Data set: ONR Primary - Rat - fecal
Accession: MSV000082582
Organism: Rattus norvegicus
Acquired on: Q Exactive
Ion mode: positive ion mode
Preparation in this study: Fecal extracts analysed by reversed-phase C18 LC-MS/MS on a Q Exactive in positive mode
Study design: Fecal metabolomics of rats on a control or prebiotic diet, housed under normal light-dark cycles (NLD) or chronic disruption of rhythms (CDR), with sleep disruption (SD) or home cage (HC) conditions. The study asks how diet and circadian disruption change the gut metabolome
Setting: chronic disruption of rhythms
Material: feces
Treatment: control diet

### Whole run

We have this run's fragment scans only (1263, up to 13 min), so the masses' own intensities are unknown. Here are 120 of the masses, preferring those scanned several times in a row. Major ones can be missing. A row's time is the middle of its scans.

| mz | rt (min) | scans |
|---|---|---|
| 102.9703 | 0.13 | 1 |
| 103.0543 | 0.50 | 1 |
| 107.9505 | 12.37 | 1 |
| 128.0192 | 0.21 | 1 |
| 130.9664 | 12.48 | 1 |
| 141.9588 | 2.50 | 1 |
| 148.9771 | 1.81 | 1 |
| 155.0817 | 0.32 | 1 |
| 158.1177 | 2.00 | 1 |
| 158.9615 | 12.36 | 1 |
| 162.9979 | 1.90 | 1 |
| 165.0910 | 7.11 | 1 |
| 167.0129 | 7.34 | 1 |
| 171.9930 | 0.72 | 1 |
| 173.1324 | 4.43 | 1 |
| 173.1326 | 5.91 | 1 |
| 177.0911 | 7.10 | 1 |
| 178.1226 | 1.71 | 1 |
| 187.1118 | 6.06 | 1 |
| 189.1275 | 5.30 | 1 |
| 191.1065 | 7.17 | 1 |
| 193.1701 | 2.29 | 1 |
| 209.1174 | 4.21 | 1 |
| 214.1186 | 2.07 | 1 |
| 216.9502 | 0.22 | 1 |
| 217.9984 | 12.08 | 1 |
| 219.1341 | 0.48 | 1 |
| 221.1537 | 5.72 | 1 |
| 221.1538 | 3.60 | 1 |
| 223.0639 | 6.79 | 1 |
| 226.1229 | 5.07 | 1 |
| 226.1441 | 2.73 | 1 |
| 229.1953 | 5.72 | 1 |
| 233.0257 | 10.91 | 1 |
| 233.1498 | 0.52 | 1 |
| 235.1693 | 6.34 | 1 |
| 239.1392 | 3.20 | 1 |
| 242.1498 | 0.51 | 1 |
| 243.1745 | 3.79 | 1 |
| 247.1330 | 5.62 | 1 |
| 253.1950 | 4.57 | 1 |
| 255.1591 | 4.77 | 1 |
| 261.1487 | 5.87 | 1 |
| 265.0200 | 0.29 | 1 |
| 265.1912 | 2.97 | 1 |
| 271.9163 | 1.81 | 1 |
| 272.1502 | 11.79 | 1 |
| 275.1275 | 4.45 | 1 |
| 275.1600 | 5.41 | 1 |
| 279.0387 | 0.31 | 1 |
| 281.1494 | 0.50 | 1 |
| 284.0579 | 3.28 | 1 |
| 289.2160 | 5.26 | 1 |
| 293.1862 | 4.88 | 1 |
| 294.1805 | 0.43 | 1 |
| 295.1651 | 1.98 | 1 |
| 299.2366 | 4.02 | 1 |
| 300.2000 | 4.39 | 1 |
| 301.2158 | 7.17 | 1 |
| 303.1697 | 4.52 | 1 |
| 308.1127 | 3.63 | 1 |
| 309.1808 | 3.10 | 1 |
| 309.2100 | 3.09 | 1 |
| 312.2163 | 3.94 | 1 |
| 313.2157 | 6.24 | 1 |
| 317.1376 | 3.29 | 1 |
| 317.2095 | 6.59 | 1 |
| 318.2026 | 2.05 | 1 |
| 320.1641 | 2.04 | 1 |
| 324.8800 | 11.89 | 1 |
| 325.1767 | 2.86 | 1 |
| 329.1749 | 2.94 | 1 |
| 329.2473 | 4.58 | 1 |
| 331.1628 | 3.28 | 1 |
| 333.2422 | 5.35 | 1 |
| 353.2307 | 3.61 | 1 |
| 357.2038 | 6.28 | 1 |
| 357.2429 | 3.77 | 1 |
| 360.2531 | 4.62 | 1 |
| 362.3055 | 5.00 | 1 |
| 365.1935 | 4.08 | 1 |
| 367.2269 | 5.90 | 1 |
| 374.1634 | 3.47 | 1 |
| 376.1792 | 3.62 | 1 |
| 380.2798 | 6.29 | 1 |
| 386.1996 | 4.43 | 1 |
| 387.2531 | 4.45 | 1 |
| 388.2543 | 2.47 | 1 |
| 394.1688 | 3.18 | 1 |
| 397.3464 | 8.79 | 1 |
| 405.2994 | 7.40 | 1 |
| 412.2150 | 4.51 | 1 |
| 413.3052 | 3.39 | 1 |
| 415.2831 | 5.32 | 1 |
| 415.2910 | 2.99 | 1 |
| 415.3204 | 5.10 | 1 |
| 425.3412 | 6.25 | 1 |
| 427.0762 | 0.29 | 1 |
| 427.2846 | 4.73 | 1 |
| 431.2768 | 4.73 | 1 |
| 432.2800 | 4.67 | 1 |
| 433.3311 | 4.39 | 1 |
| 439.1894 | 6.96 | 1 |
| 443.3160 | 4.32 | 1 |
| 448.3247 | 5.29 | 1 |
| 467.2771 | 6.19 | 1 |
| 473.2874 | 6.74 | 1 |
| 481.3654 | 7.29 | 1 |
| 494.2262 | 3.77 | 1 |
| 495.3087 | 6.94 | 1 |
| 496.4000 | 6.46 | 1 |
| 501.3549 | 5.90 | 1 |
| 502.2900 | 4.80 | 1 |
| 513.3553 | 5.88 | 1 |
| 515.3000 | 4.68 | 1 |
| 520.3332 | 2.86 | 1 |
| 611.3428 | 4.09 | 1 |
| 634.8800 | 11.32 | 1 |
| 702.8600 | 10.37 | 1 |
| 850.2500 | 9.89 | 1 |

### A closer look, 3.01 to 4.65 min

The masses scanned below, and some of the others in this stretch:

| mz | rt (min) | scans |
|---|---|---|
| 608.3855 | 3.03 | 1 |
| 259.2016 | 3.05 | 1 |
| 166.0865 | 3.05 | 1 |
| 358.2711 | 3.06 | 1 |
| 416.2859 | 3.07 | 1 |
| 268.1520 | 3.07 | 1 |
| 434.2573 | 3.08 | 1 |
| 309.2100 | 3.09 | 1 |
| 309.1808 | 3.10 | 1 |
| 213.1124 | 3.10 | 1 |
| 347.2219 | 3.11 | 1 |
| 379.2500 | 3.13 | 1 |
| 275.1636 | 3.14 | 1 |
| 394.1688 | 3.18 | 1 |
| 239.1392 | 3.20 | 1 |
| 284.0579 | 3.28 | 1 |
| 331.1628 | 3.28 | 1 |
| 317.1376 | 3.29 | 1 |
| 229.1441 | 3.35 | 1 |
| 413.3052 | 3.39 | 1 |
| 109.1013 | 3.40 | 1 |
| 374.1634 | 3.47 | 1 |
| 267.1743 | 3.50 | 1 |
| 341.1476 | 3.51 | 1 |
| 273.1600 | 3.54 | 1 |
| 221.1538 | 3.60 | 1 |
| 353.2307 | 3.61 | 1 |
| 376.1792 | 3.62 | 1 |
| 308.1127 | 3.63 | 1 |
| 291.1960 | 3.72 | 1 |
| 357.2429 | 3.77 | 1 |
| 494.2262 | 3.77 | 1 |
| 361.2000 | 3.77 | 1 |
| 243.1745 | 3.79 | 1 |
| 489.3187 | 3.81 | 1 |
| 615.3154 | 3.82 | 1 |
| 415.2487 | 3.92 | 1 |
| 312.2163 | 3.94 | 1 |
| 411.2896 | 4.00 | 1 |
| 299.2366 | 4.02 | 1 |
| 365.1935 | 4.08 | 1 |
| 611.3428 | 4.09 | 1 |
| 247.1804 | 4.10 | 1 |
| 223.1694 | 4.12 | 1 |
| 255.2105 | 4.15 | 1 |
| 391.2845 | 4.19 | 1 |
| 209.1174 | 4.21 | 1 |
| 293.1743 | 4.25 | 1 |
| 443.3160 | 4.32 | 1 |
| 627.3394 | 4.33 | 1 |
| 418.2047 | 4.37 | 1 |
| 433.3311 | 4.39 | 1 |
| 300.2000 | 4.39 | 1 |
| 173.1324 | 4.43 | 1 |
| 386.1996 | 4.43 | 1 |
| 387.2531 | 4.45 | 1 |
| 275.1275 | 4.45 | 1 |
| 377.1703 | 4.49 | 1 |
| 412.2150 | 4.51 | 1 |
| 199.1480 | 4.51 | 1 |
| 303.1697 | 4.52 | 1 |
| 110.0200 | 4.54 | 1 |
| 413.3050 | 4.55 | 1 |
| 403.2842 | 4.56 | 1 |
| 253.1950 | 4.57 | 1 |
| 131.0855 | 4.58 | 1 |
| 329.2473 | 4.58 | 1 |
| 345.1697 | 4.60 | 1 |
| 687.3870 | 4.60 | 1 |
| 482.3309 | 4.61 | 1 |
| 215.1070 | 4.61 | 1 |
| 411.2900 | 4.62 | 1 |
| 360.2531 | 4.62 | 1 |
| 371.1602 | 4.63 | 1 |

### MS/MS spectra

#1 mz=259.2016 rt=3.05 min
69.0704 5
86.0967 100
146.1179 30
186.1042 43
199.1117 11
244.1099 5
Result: [M+H]+ of C13H26N2O3; probably Leu-leu-ome, COC(=O)C(CC(C)C)NC(=O)C(N)CC(C)C or a near isomer. Confidence 0.74. Likely class: Carboxylic acids and derivatives.
Candidates for C13H26N2O3 [M+H]+, with the chance of each:
Leu-leu-ome, COC(=O)C(CC(C)C)NC(=O)C(N)CC(C)C, p=50%
none of these, p=50%
Assigned peaks:
69.0704 C5H9+
86.0967 C5H12N+
146.1179 C7H16NO2+

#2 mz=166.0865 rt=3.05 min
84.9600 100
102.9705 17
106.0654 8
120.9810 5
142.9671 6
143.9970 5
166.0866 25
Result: The ion is C9H12NO2+. Some main peaks are unassigned, so the spectrum may be mixed.

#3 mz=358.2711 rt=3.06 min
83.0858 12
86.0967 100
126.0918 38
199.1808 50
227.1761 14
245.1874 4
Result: Ion C18H36N3O4+, likely [M+H]+ of C18H35N3O4; structure open. Confidence 0.98.
Candidates for C18H35N3O4 [M+H]+, with the chance of each:
Leu-leu-leu, CC(C)CC(N)C(=O)NC(CC(C)C)C(=O)NC(CC(C)C)C(=O)O, p=17%
none of these, p=83%
Assigned peaks:
83.0858 C6H11+
86.0967 C5H12N+
126.0918 C7H12NO+
199.1808 C11H23N2O+
227.1761 C12H23N2O2+
245.1874 C12H25N2O3+

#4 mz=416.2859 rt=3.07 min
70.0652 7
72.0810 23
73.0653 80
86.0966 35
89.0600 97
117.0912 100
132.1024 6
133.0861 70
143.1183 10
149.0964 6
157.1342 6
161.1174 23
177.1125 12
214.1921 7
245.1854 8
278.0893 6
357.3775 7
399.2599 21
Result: The ion is C18H42NO9+. Confidence 1.00. Likely class: Organooxygen compounds.
Assigned peaks:
73.0653 C4H9O+
89.0600 C4H9O2+
117.0912 C6H13O2+
133.0861 C6H13O3+
149.0964 C10H13O+
161.1174 C8H17O3+
177.1125 C8H17O4+
399.2599 C18H39O9+ (loss of NH3)

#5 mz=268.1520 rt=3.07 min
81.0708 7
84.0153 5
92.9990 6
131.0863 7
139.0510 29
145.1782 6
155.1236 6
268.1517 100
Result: The ion is C12H23NNaO4+. This ion alone may not settle the call.

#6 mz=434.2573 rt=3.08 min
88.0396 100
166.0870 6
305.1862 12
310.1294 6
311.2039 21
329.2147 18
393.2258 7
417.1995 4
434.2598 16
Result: Low-mass fragments fit 166.0870 C9H12NO2+, 88.0396 C3H6NO2+. Candidate ion formulas, none certain: C21H40NO6S+ 0.47.

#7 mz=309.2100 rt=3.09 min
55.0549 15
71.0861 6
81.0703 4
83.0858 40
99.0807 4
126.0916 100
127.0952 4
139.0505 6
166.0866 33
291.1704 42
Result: Low-mass fragments fit 83.0858 C6H11+, 71.0861 C5H11+, 55.0549 C4H7+.

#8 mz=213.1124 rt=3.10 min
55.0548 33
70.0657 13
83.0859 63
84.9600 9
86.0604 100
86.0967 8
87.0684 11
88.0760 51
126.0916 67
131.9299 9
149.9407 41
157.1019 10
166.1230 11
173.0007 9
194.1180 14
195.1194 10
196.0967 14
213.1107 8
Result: Low-mass fragments fit 88.0760 C4H10NO+, 83.0859 C6H11+, 70.0657 C4H8N+, 55.0548 C4H7+.

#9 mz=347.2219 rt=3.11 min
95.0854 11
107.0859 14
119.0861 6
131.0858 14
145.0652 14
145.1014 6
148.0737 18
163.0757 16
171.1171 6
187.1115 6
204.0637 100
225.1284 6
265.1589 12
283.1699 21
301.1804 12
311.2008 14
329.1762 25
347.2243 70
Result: Ion C21H31O4+, likely [M+H]+ of C21H30O4; structure open. Confidence 0.82.
Candidates, with the chance of each:
21-hydroxy-5beta-pregnane-3,11,20-trione, CC12CC(=O)C3C(CCC4CC(=O)CCC43C)C1CCC2C(=O)CO as [M+H]+, p=16%
CC(=O)C1CCC2C3=CC(=O)C4CC(O)CCC4(C)C3C(O)CC12C as [M+H]+, p=9%
Tetrahydrocortisone, CC12CCC(O)CC1CCC1C2C(=O)CC2(C)C1CCC2(O)C(=O)CO as [M+H-H2O]+, p=8%
17alpha-hydroxy-5alpha-pregnan-3,11,20-trione, CC(=O)C1(O)CCC2C3CCC4CC(=O)CCC4(C)C3C(=O)CC21C as [M+H]+, p=7%
CC(=O)C1CCC2C3=CC(=O)C4CC(O)C(O)CC4(C)C3CCC12C as [M+H]+, p=7%
none of these, p=53%
Assigned peaks:
95.0854 C7H11+
107.0859 C8H11+
119.0861 C9H11+
131.0858 C10H11+
145.0652 C10H9O+
145.1014 C11H13+
163.0757 C10H11O2+
171.1171 C13H15+
187.1115 C13H15O+
265.1589 C19H21O+
283.1699 C19H23O2+
301.1804 C19H25O3+ (loss of C2H6O)
311.2008 C21H27O2+ (loss of 2 H2O)
347.2243 C21H31O4+ (precursor)

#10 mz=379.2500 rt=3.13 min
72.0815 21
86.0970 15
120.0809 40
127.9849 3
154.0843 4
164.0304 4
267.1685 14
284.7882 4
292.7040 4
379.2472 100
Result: Low-mass fragments fit 120.0809 C8H10N+, 86.0970 C5H12N+, 72.0815 C4H10N+. Candidate ion formulas, none certain: C23H31N4O+ 0.17.

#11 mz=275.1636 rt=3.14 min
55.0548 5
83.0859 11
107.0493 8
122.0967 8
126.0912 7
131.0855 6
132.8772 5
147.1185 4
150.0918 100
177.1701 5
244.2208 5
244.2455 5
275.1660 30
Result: Ion formula probably C17H23O3+. A better scan would help confirm this. Some main peaks are unassigned, so the spectrum may be mixed.

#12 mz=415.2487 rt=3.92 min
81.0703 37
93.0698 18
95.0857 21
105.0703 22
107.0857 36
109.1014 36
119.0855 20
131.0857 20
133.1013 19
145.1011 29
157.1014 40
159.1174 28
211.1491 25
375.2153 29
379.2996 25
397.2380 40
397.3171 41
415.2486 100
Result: The ion is C25H35O5+. Confidence 0.98.
Assigned peaks:
81.0703 C6H9+
93.0698 C7H9+
95.0857 C7H11+
105.0703 C8H9+
107.0857 C8H11+
109.1014 C8H13+
119.0855 C9H11+
131.0857 C10H11+
133.1013 C10H13+
145.1011 C11H13+
157.1014 C12H13+
159.1174 C12H15+
211.1491 C16H19+
397.2380 C25H33O4+ (loss of H2O)
415.2486 C25H35O5+ (precursor)

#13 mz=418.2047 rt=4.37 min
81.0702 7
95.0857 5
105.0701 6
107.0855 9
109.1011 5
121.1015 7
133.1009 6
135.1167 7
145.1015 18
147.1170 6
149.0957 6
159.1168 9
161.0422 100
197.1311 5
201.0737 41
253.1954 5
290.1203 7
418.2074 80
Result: The ion is C23H32NO4S+. Confidence 0.92.
Assigned peaks:
81.0702 C6H9+
95.0857 C7H11+
105.0701 C8H9+
107.0855 C8H11+
109.1011 C8H13+
121.1015 C9H13+
133.1009 C10H13+
135.1167 C10H15+
145.1015 C11H13+
147.1170 C11H15+
149.0957 C10H13O+
159.1168 C12H15+
161.0422 C10H9S+
201.0737 C13H13S+
253.1954 C19H25+
290.1203 C16H20NO2S+
418.2074 C23H32NO4S+ (precursor)

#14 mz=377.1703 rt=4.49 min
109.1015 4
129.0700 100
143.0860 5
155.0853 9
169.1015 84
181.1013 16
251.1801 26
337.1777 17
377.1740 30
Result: C19H25N2O6+ fits the precursor's mass; [M+H]+ of C19H24N2O6. Structure not assigned.
Assigned peaks:
109.1015 C8H13+
129.0700 C10H9+
143.0860 C11H11+
155.0853 C12H11+
169.1015 C13H13+
181.1013 C14H13+
377.1740 C19H25N2O6+ (precursor)

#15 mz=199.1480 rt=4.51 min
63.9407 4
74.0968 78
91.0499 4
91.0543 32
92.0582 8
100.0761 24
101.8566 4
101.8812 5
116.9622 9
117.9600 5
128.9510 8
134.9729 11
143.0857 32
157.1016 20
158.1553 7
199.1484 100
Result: Ion formula probably C15H19+. May be an in-source fragment.

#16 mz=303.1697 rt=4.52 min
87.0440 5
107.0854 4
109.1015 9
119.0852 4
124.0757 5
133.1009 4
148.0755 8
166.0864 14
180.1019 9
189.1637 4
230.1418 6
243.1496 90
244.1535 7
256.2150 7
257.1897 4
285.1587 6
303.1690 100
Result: Losses from the precursor: C2H4O2 to 243.1496. Candidate ion formulas, none certain: C17H23N2O3+ 0.88. If right, neutral C17H22N2O3, [M+H]+. Under C17H23N2O3+: assigned product ions: 243.1496 C15H19N2O+, 189.1637 C14H21+, 180.1019 C10H14NO2+, 166.0864 C9H12NO2+, 148.0755 C9H10NO+, 133.1009 C10H13+, 124.0757 C7H10NO+, 119.0852 C9H11+, 109.1015 C8H13+, 107.0854 C8H11+, 87.0440 C4H7O2+.

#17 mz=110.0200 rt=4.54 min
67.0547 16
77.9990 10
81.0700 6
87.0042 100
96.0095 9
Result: No confident match or formula.

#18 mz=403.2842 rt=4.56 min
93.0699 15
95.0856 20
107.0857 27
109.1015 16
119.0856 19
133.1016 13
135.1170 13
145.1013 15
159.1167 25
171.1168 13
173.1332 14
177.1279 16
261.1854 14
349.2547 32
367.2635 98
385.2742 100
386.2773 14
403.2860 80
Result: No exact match. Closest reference: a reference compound, CC(CCC(=O)O)C1CCC2C3C(=O)CC4CC(=O)CCC4(C)C3CCC12C ([M+H]+ 389.2686), shifted by +14.0157 (+CH2). Ion C25H39O4+, neutral C25H38O4. Treat the relationship as a lead only.
Assigned peaks:
93.0699 C7H9+
95.0856 C7H11+
107.0857 C8H11+
109.1015 C8H13+
119.0856 C9H11+
133.1016 C10H13+
135.1170 C10H15+
145.1013 C11H13+
159.1167 C12H15+
171.1168 C13H15+
173.1332 C13H17+
177.1279 C12H17O+
349.2547 C25H33O+ (loss of 3 H2O)
367.2635 C25H35O2+ (loss of 2 H2O)
385.2742 C25H37O3+ (loss of H2O)
403.2860 C25H39O4+ (precursor)

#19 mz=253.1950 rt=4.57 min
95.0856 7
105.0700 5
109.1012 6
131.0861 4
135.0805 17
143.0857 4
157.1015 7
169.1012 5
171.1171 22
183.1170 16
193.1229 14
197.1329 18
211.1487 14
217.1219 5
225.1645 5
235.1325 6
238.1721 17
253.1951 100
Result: The ion is C19H25+. A better scan would help confirm this. Confidence 0.97.
Assigned peaks:
95.0856 C7H11+
105.0700 C8H9+
109.1012 C8H13+
131.0861 C10H11+
143.0857 C11H11+
157.1015 C12H13+ (loss of C7H12)
169.1012 C13H13+ (loss of C6H12)
171.1171 C13H15+ (loss of C6H10)
183.1170 C14H15+ (loss of C5H10)
197.1329 C15H17+ (loss of C4H8)
211.1487 C16H19+ (loss of C3H6)
225.1645 C17H21+ (loss of C2H4)
238.1721 C18H22+•
253.1951 C19H25+ (precursor)

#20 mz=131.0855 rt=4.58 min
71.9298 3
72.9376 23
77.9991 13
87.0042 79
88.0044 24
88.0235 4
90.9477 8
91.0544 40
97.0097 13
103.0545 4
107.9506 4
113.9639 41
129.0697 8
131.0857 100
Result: Ion formula probably C10H11+. Some main peaks are unassigned, so the spectrum may be mixed.

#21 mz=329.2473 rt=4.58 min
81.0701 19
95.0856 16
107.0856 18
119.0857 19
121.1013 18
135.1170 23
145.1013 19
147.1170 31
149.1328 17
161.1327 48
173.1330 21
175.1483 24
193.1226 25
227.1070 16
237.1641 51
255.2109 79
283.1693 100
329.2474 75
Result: The ion is C22H33O2+. A better scan would help confirm this. Confidence 0.91.
Assigned peaks:
81.0701 C6H9+
95.0856 C7H11+
107.0856 C8H11+
119.0857 C9H11+
121.1013 C9H13+
135.1170 C10H15+
145.1013 C11H13+
147.1170 C11H15+
149.1328 C11H17+
161.1327 C12H17+
173.1330 C13H17+
175.1483 C13H19+
193.1226 C12H17O2+
255.2109 C19H27+ (loss of C3H6O2)
329.2474 C22H33O2+ (precursor)

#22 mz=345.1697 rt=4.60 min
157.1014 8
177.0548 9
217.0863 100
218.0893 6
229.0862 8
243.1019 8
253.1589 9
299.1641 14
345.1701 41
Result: The ion is C20H25O5+. Confidence 1.00.
Assigned peaks:
157.1014 C12H13+
177.0548 C10H9O3+
217.0863 C13H13O3+
229.0862 C14H13O3+
243.1019 C15H15O3+
253.1589 C18H21O+ (loss of C2H4O4)
299.1641 C19H23O3+ (loss of CH2O2)
345.1701 C20H25O5+ (precursor)

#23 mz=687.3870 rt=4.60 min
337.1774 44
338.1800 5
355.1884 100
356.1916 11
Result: The ion is C40H56NaO8+. Confidence 0.96.
Assigned peaks:
337.1774 C20H26NaO3+
355.1884 C20H28NaO4+

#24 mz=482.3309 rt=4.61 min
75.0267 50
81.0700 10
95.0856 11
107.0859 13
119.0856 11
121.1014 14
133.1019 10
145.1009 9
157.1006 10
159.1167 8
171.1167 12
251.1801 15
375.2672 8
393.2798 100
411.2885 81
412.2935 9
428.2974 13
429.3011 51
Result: Ion formula probably C27H48NO4S+.

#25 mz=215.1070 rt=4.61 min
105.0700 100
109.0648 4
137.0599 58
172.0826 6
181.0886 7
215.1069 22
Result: The ion is C14H15O2+. Confidence 1.00. Likely class: Stilbenes.
Assigned peaks:
105.0700 C8H9+
109.0648 C7H9O+
137.0599 C8H9O2+ (loss of C6H6)
215.1069 C14H15O2+ (precursor)

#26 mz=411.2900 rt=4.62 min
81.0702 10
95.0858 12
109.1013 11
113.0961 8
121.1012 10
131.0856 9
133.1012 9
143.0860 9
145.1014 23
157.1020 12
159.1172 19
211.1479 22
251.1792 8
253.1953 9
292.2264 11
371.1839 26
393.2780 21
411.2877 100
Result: The ion is C27H39O3+. Confidence 0.90.
Assigned peaks:
81.0702 C6H9+
95.0858 C7H11+
109.1013 C8H13+
113.0961 C7H13O+
121.1012 C9H13+
131.0856 C10H11+
133.1012 C10H13+
143.0860 C11H11+
145.1014 C11H13+
157.1020 C12H13+
159.1172 C12H15+
211.1479 C16H19+
251.1792 C19H23+
253.1953 C19H25+
393.2780 C27H37O2+ (loss of H2O)
411.2877 C27H39O3+ (precursor)

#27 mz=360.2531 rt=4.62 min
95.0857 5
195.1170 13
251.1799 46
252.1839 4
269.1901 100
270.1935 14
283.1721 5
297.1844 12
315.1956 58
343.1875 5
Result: The ion is C22H34NO3+. Confidence 1.00.
Assigned peaks:
95.0857 C7H11+
195.1170 C15H15+
251.1799 C19H23+
269.1901 C19H25O+ (loss of C3H9NO2)
297.1844 C20H25O2+
315.1956 C20H27O3+ (loss of C2H7N)

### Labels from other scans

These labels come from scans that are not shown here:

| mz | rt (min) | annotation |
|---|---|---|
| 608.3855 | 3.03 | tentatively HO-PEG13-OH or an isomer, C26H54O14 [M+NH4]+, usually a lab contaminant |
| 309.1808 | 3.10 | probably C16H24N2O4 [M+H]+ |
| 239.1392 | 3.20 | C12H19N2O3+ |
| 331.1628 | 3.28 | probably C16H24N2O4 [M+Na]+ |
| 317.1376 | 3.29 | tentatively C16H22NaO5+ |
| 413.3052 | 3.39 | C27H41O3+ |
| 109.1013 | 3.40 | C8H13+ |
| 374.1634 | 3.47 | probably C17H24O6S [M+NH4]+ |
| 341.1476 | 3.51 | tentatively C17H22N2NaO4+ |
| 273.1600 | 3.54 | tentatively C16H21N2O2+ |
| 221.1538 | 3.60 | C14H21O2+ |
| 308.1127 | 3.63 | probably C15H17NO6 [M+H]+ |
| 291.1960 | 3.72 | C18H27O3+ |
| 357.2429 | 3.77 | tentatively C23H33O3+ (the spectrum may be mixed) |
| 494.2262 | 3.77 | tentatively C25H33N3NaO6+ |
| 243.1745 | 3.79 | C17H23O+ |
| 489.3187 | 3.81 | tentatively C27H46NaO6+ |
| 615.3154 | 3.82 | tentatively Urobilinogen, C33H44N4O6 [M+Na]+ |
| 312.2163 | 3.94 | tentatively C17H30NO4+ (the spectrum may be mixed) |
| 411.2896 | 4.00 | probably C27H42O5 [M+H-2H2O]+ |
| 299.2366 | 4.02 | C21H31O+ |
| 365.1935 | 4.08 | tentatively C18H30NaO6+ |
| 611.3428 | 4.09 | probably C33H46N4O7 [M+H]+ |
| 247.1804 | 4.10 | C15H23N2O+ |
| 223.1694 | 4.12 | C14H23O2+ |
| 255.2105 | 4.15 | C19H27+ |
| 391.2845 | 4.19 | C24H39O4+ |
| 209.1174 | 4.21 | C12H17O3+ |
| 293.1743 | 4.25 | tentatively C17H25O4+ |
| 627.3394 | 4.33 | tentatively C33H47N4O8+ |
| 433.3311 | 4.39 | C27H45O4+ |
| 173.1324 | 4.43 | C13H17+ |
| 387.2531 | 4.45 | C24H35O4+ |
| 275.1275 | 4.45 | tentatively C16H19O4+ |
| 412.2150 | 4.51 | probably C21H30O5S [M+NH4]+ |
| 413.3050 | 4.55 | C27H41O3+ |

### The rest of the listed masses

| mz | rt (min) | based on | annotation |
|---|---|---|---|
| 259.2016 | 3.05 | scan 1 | likely Leu-leu-ome or an isomer, C13H26N2O3 [M+H]+ |
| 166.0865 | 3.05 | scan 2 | probably C9H12NO2+ (the spectrum may be mixed) |
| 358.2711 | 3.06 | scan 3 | probably C18H35N3O4 [M+H]+ |
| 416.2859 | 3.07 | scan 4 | C18H42NO9+ |
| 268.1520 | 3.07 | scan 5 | probably C12H23NNaO4+ |
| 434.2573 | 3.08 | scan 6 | unlabelled |
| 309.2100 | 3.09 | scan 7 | unlabelled |
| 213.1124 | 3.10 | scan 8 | unlabelled |
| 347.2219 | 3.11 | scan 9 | probably C21H30O4 [M+H]+ |
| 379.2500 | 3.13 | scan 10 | unlabelled |
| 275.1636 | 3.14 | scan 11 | tentatively C17H23O3+ (the spectrum may be mixed) |
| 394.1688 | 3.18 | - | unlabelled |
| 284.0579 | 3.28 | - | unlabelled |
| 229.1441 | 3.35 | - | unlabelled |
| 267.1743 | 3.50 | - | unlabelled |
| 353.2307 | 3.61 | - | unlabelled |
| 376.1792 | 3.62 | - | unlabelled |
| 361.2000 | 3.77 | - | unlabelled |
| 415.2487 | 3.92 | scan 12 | C25H35O5+ |
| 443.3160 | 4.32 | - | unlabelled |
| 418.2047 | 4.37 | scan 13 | C23H32NO4S+ |
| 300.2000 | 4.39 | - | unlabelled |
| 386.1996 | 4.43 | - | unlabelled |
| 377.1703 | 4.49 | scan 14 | probably C19H24N2O6 [M+H]+ |
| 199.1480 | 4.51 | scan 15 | tentatively C15H19+ |
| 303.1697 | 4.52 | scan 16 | unlabelled |
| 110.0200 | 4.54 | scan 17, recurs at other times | unlabelled (perhaps background, or a peak's tail) |
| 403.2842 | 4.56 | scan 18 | probably C25H38O4 [M+H]+ |
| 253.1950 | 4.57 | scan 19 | probably C19H25+ |
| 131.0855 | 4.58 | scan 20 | tentatively C10H11+ (the spectrum may be mixed) |
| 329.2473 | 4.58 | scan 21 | probably C22H33O2+ |
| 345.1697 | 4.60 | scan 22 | C20H25O5+ |
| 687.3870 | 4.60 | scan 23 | C40H56NaO8+ |
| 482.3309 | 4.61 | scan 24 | tentatively C27H48NO4S+ |
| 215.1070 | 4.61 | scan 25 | C14H15O2+ |
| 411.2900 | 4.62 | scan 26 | C27H39O3+ |
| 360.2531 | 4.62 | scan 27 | C22H34NO3+ |
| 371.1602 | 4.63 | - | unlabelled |